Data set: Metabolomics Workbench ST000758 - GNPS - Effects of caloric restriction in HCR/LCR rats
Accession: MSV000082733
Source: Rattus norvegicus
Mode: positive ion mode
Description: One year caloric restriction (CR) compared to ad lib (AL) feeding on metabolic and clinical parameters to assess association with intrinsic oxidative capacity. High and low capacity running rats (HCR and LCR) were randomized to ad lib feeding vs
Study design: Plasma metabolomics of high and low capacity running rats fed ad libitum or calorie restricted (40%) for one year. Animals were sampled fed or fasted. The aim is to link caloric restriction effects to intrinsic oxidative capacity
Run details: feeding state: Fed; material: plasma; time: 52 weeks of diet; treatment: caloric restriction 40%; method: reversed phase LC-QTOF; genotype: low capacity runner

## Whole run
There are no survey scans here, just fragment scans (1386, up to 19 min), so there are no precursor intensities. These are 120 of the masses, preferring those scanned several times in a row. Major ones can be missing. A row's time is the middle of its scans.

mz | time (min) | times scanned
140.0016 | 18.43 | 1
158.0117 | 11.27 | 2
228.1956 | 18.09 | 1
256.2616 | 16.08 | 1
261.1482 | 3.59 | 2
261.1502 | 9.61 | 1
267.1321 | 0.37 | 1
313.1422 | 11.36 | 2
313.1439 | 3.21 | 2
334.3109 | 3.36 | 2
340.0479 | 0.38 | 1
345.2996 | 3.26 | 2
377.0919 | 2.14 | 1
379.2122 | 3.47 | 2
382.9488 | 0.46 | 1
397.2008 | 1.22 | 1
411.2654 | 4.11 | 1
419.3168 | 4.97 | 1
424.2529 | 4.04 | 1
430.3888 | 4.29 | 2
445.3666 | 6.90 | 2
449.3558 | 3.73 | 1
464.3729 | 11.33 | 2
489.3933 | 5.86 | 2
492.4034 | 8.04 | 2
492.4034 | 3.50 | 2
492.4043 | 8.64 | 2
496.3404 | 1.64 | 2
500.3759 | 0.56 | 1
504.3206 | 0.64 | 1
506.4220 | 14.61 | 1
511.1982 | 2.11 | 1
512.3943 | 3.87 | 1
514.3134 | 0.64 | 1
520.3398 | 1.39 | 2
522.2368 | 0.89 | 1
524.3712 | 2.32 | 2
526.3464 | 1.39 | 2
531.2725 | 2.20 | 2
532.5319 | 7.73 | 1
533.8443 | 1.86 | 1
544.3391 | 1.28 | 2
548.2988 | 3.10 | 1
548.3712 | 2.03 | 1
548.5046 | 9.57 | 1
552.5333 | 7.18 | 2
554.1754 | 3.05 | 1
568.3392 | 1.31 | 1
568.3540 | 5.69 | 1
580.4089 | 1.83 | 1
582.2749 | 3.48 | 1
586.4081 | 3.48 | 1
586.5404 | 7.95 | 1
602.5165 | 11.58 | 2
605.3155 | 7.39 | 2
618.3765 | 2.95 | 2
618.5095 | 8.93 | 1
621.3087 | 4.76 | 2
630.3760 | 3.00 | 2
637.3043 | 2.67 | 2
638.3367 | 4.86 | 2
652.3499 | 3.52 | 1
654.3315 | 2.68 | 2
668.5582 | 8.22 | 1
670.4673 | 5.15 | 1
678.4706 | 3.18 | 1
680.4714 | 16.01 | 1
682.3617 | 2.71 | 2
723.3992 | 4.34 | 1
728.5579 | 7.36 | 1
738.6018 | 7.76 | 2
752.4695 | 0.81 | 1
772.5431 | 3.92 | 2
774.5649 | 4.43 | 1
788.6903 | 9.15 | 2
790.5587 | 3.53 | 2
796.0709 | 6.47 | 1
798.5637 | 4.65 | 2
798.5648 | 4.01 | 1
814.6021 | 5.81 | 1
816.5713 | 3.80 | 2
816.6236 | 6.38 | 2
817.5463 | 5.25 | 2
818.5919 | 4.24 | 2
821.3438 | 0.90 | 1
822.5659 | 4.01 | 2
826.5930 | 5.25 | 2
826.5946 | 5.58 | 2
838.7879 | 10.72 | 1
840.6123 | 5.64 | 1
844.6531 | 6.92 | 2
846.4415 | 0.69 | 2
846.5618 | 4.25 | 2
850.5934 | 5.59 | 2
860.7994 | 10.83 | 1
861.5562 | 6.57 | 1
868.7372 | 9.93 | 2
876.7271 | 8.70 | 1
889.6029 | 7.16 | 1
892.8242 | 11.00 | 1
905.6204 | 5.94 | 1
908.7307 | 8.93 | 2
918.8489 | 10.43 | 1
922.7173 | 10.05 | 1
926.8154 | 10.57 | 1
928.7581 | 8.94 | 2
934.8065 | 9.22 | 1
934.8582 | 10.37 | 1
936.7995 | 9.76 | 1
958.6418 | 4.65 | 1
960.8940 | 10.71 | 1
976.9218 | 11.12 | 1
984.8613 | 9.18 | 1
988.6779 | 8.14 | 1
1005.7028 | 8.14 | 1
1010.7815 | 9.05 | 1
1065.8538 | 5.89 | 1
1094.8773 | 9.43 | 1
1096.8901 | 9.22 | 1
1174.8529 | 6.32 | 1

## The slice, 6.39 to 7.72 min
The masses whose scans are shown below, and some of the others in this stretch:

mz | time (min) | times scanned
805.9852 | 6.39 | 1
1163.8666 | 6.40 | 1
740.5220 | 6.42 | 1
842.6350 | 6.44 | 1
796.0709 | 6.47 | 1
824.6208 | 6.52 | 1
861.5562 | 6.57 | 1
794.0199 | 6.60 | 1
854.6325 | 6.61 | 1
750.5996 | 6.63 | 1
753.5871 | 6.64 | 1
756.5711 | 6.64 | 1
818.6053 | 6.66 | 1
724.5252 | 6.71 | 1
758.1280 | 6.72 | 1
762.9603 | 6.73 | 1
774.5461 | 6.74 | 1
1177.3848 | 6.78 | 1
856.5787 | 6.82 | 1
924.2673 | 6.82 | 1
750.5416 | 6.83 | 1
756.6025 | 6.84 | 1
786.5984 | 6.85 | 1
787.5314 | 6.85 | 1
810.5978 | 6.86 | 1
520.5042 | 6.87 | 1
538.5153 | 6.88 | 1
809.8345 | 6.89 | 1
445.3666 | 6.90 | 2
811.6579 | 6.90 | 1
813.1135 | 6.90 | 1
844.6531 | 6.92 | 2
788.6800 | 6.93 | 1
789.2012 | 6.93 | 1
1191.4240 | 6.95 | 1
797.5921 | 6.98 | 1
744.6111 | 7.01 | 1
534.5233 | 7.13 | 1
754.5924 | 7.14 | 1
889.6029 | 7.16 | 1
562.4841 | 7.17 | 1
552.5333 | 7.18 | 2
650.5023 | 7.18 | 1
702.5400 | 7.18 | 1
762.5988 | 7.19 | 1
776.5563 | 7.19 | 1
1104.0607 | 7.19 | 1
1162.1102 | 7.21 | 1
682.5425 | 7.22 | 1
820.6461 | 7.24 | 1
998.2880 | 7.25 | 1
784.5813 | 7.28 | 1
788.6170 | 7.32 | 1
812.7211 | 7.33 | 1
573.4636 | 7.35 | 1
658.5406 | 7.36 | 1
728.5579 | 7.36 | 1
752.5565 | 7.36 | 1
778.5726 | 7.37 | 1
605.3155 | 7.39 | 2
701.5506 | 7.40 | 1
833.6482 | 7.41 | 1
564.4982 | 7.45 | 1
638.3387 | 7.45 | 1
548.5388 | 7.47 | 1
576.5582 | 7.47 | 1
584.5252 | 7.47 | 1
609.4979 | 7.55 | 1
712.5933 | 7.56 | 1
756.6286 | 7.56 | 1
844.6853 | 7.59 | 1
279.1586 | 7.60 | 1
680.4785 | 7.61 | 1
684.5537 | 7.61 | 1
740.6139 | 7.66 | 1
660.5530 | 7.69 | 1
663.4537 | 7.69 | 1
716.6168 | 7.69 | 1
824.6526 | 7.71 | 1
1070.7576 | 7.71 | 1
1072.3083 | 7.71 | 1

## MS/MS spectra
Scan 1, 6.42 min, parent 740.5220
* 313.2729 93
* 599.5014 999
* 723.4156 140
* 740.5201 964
PE 36:4, C41H74NO8P, [M+H]+; phosphatidylethanolamine by its class-specific fragments.
Peaks:
740.5201: C41H75NO8P+ precursor
599.5014: C39H67O4+
313.2729: C19H37O3+

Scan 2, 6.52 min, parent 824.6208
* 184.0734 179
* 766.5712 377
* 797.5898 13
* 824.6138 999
Tentative composition C47H87NO8P+.

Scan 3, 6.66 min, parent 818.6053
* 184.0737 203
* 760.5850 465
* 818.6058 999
Tentative composition C48H85NO7P+. A better scan would help confirm this.

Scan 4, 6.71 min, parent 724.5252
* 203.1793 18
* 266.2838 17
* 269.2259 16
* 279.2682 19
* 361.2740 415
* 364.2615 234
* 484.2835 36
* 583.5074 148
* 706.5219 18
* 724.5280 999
A weak lead: PE O-36:5, C41H74NO7P, [M+H]+.
Peaks:
724.5280: C41H75NO7P+ precursor
706.5219: C41H73NO6P+ loss of H2O
583.5074: C39H67O3+
484.2835: C25H43NO6P+
364.2615: C18H39NO4P+
361.2740: C23H37O3+
279.2682: C19H35O+
266.2838: C18H36N+
203.1793: C15H23+

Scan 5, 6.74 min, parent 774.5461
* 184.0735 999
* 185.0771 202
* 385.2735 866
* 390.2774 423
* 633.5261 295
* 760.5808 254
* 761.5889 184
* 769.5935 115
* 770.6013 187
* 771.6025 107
The ion is C45H77NO7P+. Class: Glycerophospholipids.
Peaks:
633.5261: C43H69O3+
390.2774: C20H41NO4P+
184.0735: C5H15NO4P+

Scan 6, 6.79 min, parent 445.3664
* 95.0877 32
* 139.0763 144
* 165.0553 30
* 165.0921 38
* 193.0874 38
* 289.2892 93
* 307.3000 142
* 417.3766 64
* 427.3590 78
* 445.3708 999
The ion is C29H49O3+.
Peaks:
445.3708: C29H49O3+ precursor
427.3590: C29H47O2+ loss of H2O
417.3766: C28H49O2+ loss of CO
307.3000: C21H39O+
289.2892: C21H37+
193.0874: C11H13O3+
165.0921: C10H13O2+
165.0553: C9H9O3+
139.0763: C8H11O2+

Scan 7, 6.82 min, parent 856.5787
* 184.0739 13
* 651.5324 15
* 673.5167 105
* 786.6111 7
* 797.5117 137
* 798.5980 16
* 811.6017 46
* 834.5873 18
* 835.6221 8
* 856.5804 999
Likely the lipid PC 40:6 (C48H84NO8P, [M+Na]+). A better scan would help confirm this.
Peaks:
856.5804: C48H84NNaO8P+ precursor
797.5117: C45H75NaO8P+ loss of C3H9N

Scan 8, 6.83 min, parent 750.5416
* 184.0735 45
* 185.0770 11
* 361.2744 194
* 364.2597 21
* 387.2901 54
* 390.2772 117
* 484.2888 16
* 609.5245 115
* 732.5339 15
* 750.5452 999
The ion is C43H77NO7P+. Class: Glycerophospholipids.
Peaks:
750.5452: C43H77NO7P+ precursor
732.5339: C43H75NO6P+ loss of H2O
390.2772: C20H41NO4P+
387.2901: C25H39O3+
364.2597: C22H36O4+•
361.2744: C23H37O3+
184.0735: C5H15NO4P+

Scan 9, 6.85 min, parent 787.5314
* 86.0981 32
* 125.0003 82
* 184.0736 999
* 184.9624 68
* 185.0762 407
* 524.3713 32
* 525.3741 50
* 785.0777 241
Tentative composition C40H78NNaO10P+. The selected precursor is its M+1 isotope peak.

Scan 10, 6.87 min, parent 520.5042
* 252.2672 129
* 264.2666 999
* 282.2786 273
Tentative composition C34H66NO2+. A better scan would help confirm this.

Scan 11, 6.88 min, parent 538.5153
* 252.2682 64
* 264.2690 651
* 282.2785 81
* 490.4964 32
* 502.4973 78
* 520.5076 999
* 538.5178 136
C34H67NO3, seen as [M+H]+: Cer 18:1;O2/16:0. Double-bond positions are not determined. Class: ceramide.
Peaks:
538.5178: C34H68NO3+ precursor
520.5076: C34H66NO2+ loss of H2O
502.4973: C34H64NO+ loss of 2 H2O
490.4964: C33H64NO+ loss of CH4O2
282.2785: C18H36NO+
264.2690: C18H34N+
252.2682: C17H34N+

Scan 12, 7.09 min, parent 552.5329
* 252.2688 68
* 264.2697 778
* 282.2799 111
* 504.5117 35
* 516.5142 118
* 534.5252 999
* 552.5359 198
Lipid: Cer 18:1;O2/17:0 (C35H69NO3, [M+H]+).
Peaks:
552.5359: C35H70NO3+ precursor
534.5252: C35H68NO2+ loss of H2O
516.5142: C35H66NO+ loss of 2 H2O
282.2799: C18H36NO+
264.2697: C18H34N+
252.2688: C17H34N+

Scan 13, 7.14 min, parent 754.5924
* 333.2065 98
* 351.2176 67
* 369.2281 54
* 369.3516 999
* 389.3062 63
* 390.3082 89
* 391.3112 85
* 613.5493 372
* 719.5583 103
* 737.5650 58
Likely formula C47H76O6 ([M+NH4]+, ion C47H80NO6+). Class: Steroids and steroid derivatives.
Chance of each structure for C47H76O6 [M+NH4]+:
CCCCCC(C=CC1C2CC(OO2)C1CC=CCCCC(=O)OC1CCC2(C)C(=CCC3C2CCC2(C)C(C(C)CCCC(C)C)CCC32)C1)OO (0.09)
CCCCCC(O)C=CC1C(=O)CC(O)C1CC(=O)CCCCC(=O)OC1CCC2(C)C(=CCC3C2CCC2(C)C(C(C)CCCC(C)C)CCC32)C1 (in silico) (0.08)
CCCCCC=CCC(C=CC1C2CC(OO2)C1CCCC(=O)OC1CCC2(C)C(=CCC3C2CCC2(C)C(C(C)CCCC(C)C)CCC32)C1)OO (0.06)
CCCCCC=CC=CC1CC(C(CC=CCCCC(=O)OC2CCC3(C)C(=CCC4C3CCC3(C)C(C(C)CCCC(C)C)CCC43)C2)OO)OO1 (0.04)
other (0.73)
Peaks:
719.5583: C47H75O5+ loss of H2O + NH3
389.3062: C25H41O3+
369.3516: C27H45+
369.2281: C20H33O6+
351.2176: C20H31O5+
333.2065: C20H29O4+

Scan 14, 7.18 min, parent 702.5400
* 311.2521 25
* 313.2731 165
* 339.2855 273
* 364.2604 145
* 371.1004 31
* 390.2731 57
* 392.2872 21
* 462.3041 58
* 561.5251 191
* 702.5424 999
The ion is C39H77NO7P+. Class: Glycerophospholipids.
Peaks:
702.5424: C39H77NO7P+ precursor
561.5251: C37H69O3+
364.2604: C18H39NO4P+
313.2731: C19H37O3+

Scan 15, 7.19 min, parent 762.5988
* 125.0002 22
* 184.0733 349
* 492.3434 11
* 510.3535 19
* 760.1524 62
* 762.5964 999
Fragments are those of a phosphatidylcholine. Mass fits PC 34:0, C42H84NO8P, as [M+H]+.
Peaks:
762.5964: C42H85NO8P+ precursor
184.0733: C5H15NO4P+
125.0002: C2H6O4P+

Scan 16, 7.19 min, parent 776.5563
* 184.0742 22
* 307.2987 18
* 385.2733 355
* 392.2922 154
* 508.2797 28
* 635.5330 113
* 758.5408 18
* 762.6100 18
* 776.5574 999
The ion is C45H79NO7P+. Class: Glycerophospholipids.
Peaks:
776.5574: C45H79NO7P+ precursor
392.2922: C20H43NO4P+
307.2987: C21H39O+
184.0742: C5H15NO4P+

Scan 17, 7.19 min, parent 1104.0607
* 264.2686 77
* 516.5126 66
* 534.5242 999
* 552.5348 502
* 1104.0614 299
Elutes with scan 12, and the two masses fit one molecule, C35H69NO3, as [M+H]+ there and [2M+H]+ here. So this ion is probably C70H139N2O6+.

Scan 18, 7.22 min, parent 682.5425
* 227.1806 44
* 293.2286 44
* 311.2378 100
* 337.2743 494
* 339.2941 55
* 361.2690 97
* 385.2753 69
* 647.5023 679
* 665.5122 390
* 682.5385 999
Fragments are those of a diacylglycerol. Mass fits DG 18:2_22:6, C43H68O5, as [M+NH4]+.
Peaks:
682.5385: C43H72NO5+ precursor
665.5122: C43H69O5+ loss of NH3
647.5023: C43H67O4+ loss of H2O + NH3
385.2753: C25H37O3+
337.2743: C21H37O3+
311.2378: C22H31O+
293.2286: C22H29+
227.1806: C17H23+

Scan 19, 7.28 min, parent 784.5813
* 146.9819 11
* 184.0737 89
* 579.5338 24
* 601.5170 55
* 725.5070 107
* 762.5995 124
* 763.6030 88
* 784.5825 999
The ion is C42H84NNaO8P+. Class: Glycerophospholipids.
Peaks:
784.5825: C42H84NNaO8P+ precursor
725.5070: C39H75NaO8P+ loss of C3H9N
146.9819: C2H5NaO4P+

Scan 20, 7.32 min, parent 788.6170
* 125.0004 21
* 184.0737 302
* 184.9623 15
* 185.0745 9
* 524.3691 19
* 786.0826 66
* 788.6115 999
Lipid: PC 36:1 (C44H86NO8P, [M+H]+). Sum composition; the individual chains are not resolved.
Peaks:
788.6115: C44H87NO8P+ precursor
524.3691: C26H55NO7P+
184.0737: C5H15NO4P+
125.0004: C2H6O4P+

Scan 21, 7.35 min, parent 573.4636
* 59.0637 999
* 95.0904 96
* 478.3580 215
The ion is C35H66KO3+. This ion alone may not settle the call.

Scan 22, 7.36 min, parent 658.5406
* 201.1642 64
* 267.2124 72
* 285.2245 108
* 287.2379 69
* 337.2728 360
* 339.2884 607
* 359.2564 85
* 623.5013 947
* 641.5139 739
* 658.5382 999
diacylglycerol; DG 38:6; C41H68O5; [M+NH4]+. Only the total of carbons and double bonds is known.
Peaks:
658.5382: C41H72NO5+ precursor
641.5139: C41H69O5+ loss of NH3
623.5013: C41H67O4+ loss of H2O + NH3
339.2884: C21H39O3+
337.2728: C21H37O3+
287.2379: C20H31O+
267.2124: C20H27+
201.1642: C15H21+

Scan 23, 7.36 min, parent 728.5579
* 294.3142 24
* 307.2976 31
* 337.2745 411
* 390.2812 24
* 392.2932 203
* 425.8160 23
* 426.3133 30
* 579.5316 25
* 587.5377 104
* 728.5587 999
A weak lead: PE O-36:3, C41H78NO7P, [M+H]+.
Peaks:
728.5587: C41H79NO7P+ precursor
587.5377: C39H71O3+
426.3133: C24H45NO3P+
392.2932: C20H43NO4P+
390.2812: C27H36NO+
337.2745: C21H37O3+

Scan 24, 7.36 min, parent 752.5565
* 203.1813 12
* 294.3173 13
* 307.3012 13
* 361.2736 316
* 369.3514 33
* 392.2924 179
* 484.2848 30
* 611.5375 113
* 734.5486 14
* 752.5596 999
[M+H]+ of PE O-38:5, C43H78NO7P.
Peaks:
752.5596: C43H79NO7P+ precursor
734.5486: C43H77NO6P+ loss of H2O
611.5375: C41H71O3+
484.2848: C25H43NO6P+
392.2924: C20H43NO4P+
369.3514: C27H45+
361.2736: C23H37O3+
294.3173: C20H40N+

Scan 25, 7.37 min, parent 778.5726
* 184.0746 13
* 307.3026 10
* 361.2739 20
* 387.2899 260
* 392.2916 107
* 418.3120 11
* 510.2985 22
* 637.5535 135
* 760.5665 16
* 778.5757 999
A weak lead: PE O-40:6, C45H80NO7P, [M+H]+.
Peaks:
778.5757: C45H81NO7P+ precursor
760.5665: C45H79NO6P+ loss of H2O
510.2985: C27H45NO6P+
392.2916: C20H43NO4P+
387.2899: C25H39O3+
361.2739: C23H37O3+
184.0746: C5H15NO4P+

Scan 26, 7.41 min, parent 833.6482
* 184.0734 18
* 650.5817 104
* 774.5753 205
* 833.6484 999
[M+Na]+ of SM 42:3;O2, C47H91N2O6P.
Peaks:
833.6484: C47H91N2NaO6P+ precursor
774.5753: C44H82NNaO6P+ loss of C3H9N

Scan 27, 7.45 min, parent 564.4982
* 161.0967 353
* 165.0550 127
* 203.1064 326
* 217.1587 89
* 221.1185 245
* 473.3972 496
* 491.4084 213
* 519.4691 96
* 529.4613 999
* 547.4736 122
Likely formula C35H62O4 ([M+NH4]+, ion C35H66NO4+). Class: Fatty Acyls.
Chance of each structure for C35H62O4 [M+NH4]+:
CCCCCCCCCCCCCCCCCCOC(=O)CC(O)c1cc(C(C)(C)C)c(O)c(C(C)(C)C)c1 (0.32)
CCCCCCCCCCCCCCCCCCOC(=O)C(CO)c1cc(C(C)(C)C)c(O)c(C(C)(C)C)c1 (0.04)
CCCCCCCCCCCCCCCCCCOC(=O)C(O)Cc1cc(C(C)(C)C)c(O)c(C(C)(C)C)c1 (0.04)
CCCCCCCCCCCCCCCCCCOC(=O)CCc1cc(C(C)(C)C)c(OO)c(C(C)(C)C)c1 (0.04)
other (0.56)
Peaks:
547.4736: C35H63O4+ loss of NH3
529.4613: C35H61O3+ loss of H2O + NH3
491.4084: C31H55O4+ loss of C4H11N
221.1185: C13H17O3+
217.1587: C15H21O+
203.1064: C13H15O2+
165.0550: C9H9O3+
161.0967: C11H13O+

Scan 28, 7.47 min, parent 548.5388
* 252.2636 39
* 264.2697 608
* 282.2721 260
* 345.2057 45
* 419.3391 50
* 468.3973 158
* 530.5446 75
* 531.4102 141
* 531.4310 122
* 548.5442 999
Lipid: Cer 18:1;O2/18:0 (C36H71NO3, [M+H-H2O]+).
Peaks:
548.5442: C36H70NO2+ precursor
264.2697: C18H34N+

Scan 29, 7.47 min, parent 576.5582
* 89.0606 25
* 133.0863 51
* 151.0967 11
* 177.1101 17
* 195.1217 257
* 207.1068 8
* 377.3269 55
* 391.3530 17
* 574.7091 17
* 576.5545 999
Tentative composition C34H74NO5+. A better scan would help confirm this.

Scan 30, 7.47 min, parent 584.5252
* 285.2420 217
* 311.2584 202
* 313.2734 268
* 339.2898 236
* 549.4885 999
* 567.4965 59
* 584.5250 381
Level 3: DG 32:1 | C35H66O5 | [M+NH4]+.
Peaks:
584.5250: C35H70NO5+ precursor
567.4965: C35H67O5+ loss of NH3
549.4885: C35H65O4+ loss of H2O + NH3
339.2898: C21H39O3+
313.2734: C19H37O3+
311.2584: C19H35O3+
285.2420: C17H33O3+

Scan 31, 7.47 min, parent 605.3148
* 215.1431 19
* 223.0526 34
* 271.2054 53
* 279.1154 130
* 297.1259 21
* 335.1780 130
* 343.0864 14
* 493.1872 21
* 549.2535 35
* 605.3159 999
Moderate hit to Bis (2,4-di-tert-butylphenyl) pentaerythritol diphosphite, CC(C)(C)c1ccc(OP2OCC3(CO2)COP(Oc2ccc(C(C)(C)C)cc2C(C)(C)C)OC3)c(C(C)(C)C)c1; C33H50O6P2 as [M+H]+. The formula is firmer than the structure.
Peaks:
605.3159: C33H51O6P2+ precursor
335.1780: C19H28O3P+
279.1154: C15H20O3P+
271.2054: C19H27O+
223.0526: C11H12O3P+
215.1431: C15H19O+

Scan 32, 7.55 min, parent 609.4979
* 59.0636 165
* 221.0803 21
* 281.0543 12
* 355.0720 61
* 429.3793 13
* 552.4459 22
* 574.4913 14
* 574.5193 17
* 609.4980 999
Likely siloxane background ion.

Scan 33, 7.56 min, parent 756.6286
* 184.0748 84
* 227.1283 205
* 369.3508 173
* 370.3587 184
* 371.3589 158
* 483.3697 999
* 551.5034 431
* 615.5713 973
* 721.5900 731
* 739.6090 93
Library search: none. Candidate ion formulas, none certain: C44H87NO6P+, score 0.32.

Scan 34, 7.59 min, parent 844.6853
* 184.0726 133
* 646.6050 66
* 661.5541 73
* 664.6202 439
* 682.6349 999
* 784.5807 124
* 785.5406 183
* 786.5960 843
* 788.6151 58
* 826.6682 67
Likely formula C48H93NO10 ([M+H]+, ion C48H94NO10+).
Peaks:
682.6349: C42H84NO5+
664.6202: C46H80O2+•

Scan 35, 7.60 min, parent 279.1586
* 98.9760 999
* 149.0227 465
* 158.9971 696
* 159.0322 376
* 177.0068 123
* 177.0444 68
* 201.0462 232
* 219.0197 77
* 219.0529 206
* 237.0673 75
Likely calcium adduct ion: CaC10H27N2O4+.

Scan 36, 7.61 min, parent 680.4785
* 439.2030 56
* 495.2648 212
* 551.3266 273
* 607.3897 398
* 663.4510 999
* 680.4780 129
The ion is C42H67NO4P+.

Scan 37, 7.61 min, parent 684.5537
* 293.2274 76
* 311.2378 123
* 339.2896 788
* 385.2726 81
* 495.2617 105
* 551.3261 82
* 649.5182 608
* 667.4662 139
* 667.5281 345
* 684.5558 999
[M+NH4]+ of DG 18:1_22:6, C43H70O5 (rule-based lipid annotation). Double-bond positions are not determined.
Peaks:
684.5558: C43H74NO5+ precursor
667.5281: C43H71O5+ loss of NH3
649.5182: C43H69O4+ loss of H2O + NH3
385.2726: C25H37O3+
339.2896: C21H39O3+
311.2378: C22H31O+
293.2274: C22H29+

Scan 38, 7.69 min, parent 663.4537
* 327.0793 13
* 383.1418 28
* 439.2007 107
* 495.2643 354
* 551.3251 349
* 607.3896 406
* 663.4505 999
Putatively Tris(2,4-di-tert-butylphenyl)phosphate (C42H63O4P, [M+H]+): CC(C)(C)c1ccc(OP(=O)(Oc2ccc(C(C)(C)C)cc2C(C)(C)C)Oc2ccc(C(C)(C)C)cc2C(C)(C)C)c(C(C)(C)C)c1 Regioisomers cannot be ruled out by MS2. Class: Organic acids and derivatives / Organic phosphoric acids and derivatives.
Peaks:
663.4505: C42H64O4P+ precursor
607.3896: C38H56O4P+ loss of C4H8
495.2643: C30H40O4P+
383.1418: C22H24O4P+

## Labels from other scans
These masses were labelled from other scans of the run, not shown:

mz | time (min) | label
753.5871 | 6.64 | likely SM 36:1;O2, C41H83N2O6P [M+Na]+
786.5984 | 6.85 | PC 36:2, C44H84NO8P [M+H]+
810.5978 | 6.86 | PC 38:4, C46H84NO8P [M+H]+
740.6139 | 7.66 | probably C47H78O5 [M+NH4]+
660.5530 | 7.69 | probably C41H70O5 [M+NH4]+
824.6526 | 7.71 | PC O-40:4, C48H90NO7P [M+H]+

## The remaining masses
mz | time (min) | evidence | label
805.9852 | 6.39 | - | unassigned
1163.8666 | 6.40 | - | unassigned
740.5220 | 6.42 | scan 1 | PE 36:4, C41H74NO8P [M+H]+
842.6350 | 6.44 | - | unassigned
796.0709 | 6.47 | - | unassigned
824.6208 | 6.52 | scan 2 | tentatively C47H87NO8P+
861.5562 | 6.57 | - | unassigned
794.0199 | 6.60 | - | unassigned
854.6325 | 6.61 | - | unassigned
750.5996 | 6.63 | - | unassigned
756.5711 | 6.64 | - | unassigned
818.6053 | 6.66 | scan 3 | tentatively C48H85NO7P+
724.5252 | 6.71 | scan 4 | tentatively PE O-36:5, C41H74NO7P [M+H]+
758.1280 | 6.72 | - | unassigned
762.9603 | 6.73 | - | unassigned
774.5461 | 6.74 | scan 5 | C45H77NO7P+
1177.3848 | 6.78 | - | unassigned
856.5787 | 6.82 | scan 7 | likely PC 40:6, C48H84NO8P [M+Na]+
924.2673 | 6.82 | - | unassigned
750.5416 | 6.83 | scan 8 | C43H77NO7P+
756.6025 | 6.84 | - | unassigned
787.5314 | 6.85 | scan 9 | perhaps an isotope peak of C40H78NNaO10P+
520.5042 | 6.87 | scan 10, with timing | probably [M+H-H2O]+ of the molecule that gives 538.5153 (putatively Cer 18:1;O2/16:0)
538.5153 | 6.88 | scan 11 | putatively Cer 18:1;O2/16:0, C34H67NO3 [M+H]+
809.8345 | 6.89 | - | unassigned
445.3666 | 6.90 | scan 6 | C29H49O3+
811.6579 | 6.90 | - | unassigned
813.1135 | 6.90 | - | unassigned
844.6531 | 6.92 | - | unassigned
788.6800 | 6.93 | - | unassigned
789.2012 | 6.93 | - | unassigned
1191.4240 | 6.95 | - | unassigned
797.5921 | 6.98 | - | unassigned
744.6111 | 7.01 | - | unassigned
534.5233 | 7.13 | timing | probably [M+H-H2O]+ of the molecule that gives 552.5333 (Cer 18:1;O2/17:0)
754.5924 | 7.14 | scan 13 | probably C47H76O6 [M+NH4]+
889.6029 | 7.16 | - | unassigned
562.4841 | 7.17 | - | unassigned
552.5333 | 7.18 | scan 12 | Cer 18:1;O2/17:0, C35H69NO3 [M+H]+
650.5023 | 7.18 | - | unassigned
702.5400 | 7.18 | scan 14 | C39H77NO7P+
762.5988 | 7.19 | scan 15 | PC 34:0, C42H84NO8P [M+H]+
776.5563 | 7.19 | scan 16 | C45H79NO7P+
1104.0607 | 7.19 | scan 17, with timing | probably [2M+H]+ of the molecule that gives 552.5333 (Cer 18:1;O2/17:0)
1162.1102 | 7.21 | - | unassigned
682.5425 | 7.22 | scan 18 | DG 18:2_22:6, C43H68O5 [M+NH4]+
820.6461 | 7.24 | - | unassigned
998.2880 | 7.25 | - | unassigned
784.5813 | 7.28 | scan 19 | C42H84NNaO8P+
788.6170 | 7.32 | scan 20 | PC 36:1, C44H86NO8P [M+H]+
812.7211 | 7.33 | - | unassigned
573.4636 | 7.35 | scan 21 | probably C35H66KO3+
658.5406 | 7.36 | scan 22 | DG 38:6, C41H68O5 [M+NH4]+
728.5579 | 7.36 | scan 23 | tentatively PE O-36:3, C41H78NO7P [M+H]+
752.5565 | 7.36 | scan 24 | PE O-38:5, C43H78NO7P [M+H]+
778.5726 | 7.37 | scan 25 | tentatively PE O-40:6, C45H80NO7P [M+H]+
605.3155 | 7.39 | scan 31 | tentatively Bis (2,4-di-tert-butylphenyl) pentaerythritol diphosphite or an isomer, C33H50O6P2 [M+H]+, usually a lab contaminant
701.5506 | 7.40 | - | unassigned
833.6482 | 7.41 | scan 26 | SM 42:3;O2, C47H91N2O6P [M+Na]+
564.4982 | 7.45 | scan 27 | probably C35H62O4 [M+NH4]+
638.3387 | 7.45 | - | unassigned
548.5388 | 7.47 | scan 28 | Cer 18:1;O2/18:0, C36H71NO3 [M+H-H2O]+
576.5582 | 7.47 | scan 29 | tentatively C34H74NO5+
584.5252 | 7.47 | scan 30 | DG 32:1, C35H66O5 [M+NH4]+
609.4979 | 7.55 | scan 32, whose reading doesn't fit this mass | unassigned
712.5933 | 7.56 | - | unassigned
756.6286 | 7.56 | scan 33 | unassigned
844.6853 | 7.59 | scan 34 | probably C48H93NO10 [M+H]+
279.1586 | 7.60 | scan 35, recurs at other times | probably a calcium adduct ion (perhaps background, or a peak's tail)
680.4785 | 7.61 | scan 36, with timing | probably [M+NH4]+ of the molecule that gives 663.4537 (putatively Tris(2,4-di-tert-butylphenyl)phosphate), usually a lab contaminant
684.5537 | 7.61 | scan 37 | DG 18:1_22:6, C43H70O5 [M+NH4]+
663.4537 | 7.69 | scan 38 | putatively Tris(2,4-di-tert-butylphenyl)phosphate, C42H63O4P [M+H]+, usually a lab contaminant
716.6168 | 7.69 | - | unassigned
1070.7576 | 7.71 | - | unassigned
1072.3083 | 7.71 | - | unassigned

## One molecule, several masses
- At 6.88 min, 2 masses probably come from one molecule, putatively Cer 18:1;O2/16:0 (C34H67NO3): 538.5153 [M+H]+ and 520.5042 [M+H-H2O]+.
- At 7.18 min, 3 masses probably come from one molecule, Cer 18:1;O2/17:0 (C35H69NO3): 552.5333 [M+H]+, 534.5233 [M+H-H2O]+ and 1104.0607 [2M+H]+.
- At 7.69 min, 2 masses probably come from one molecule, putatively Tris(2,4-di-tert-butylphenyl)phosphate (C42H63O4P), usually a lab contaminant: 663.4537 [M+H]+ and 680.4785 [M+NH4]+.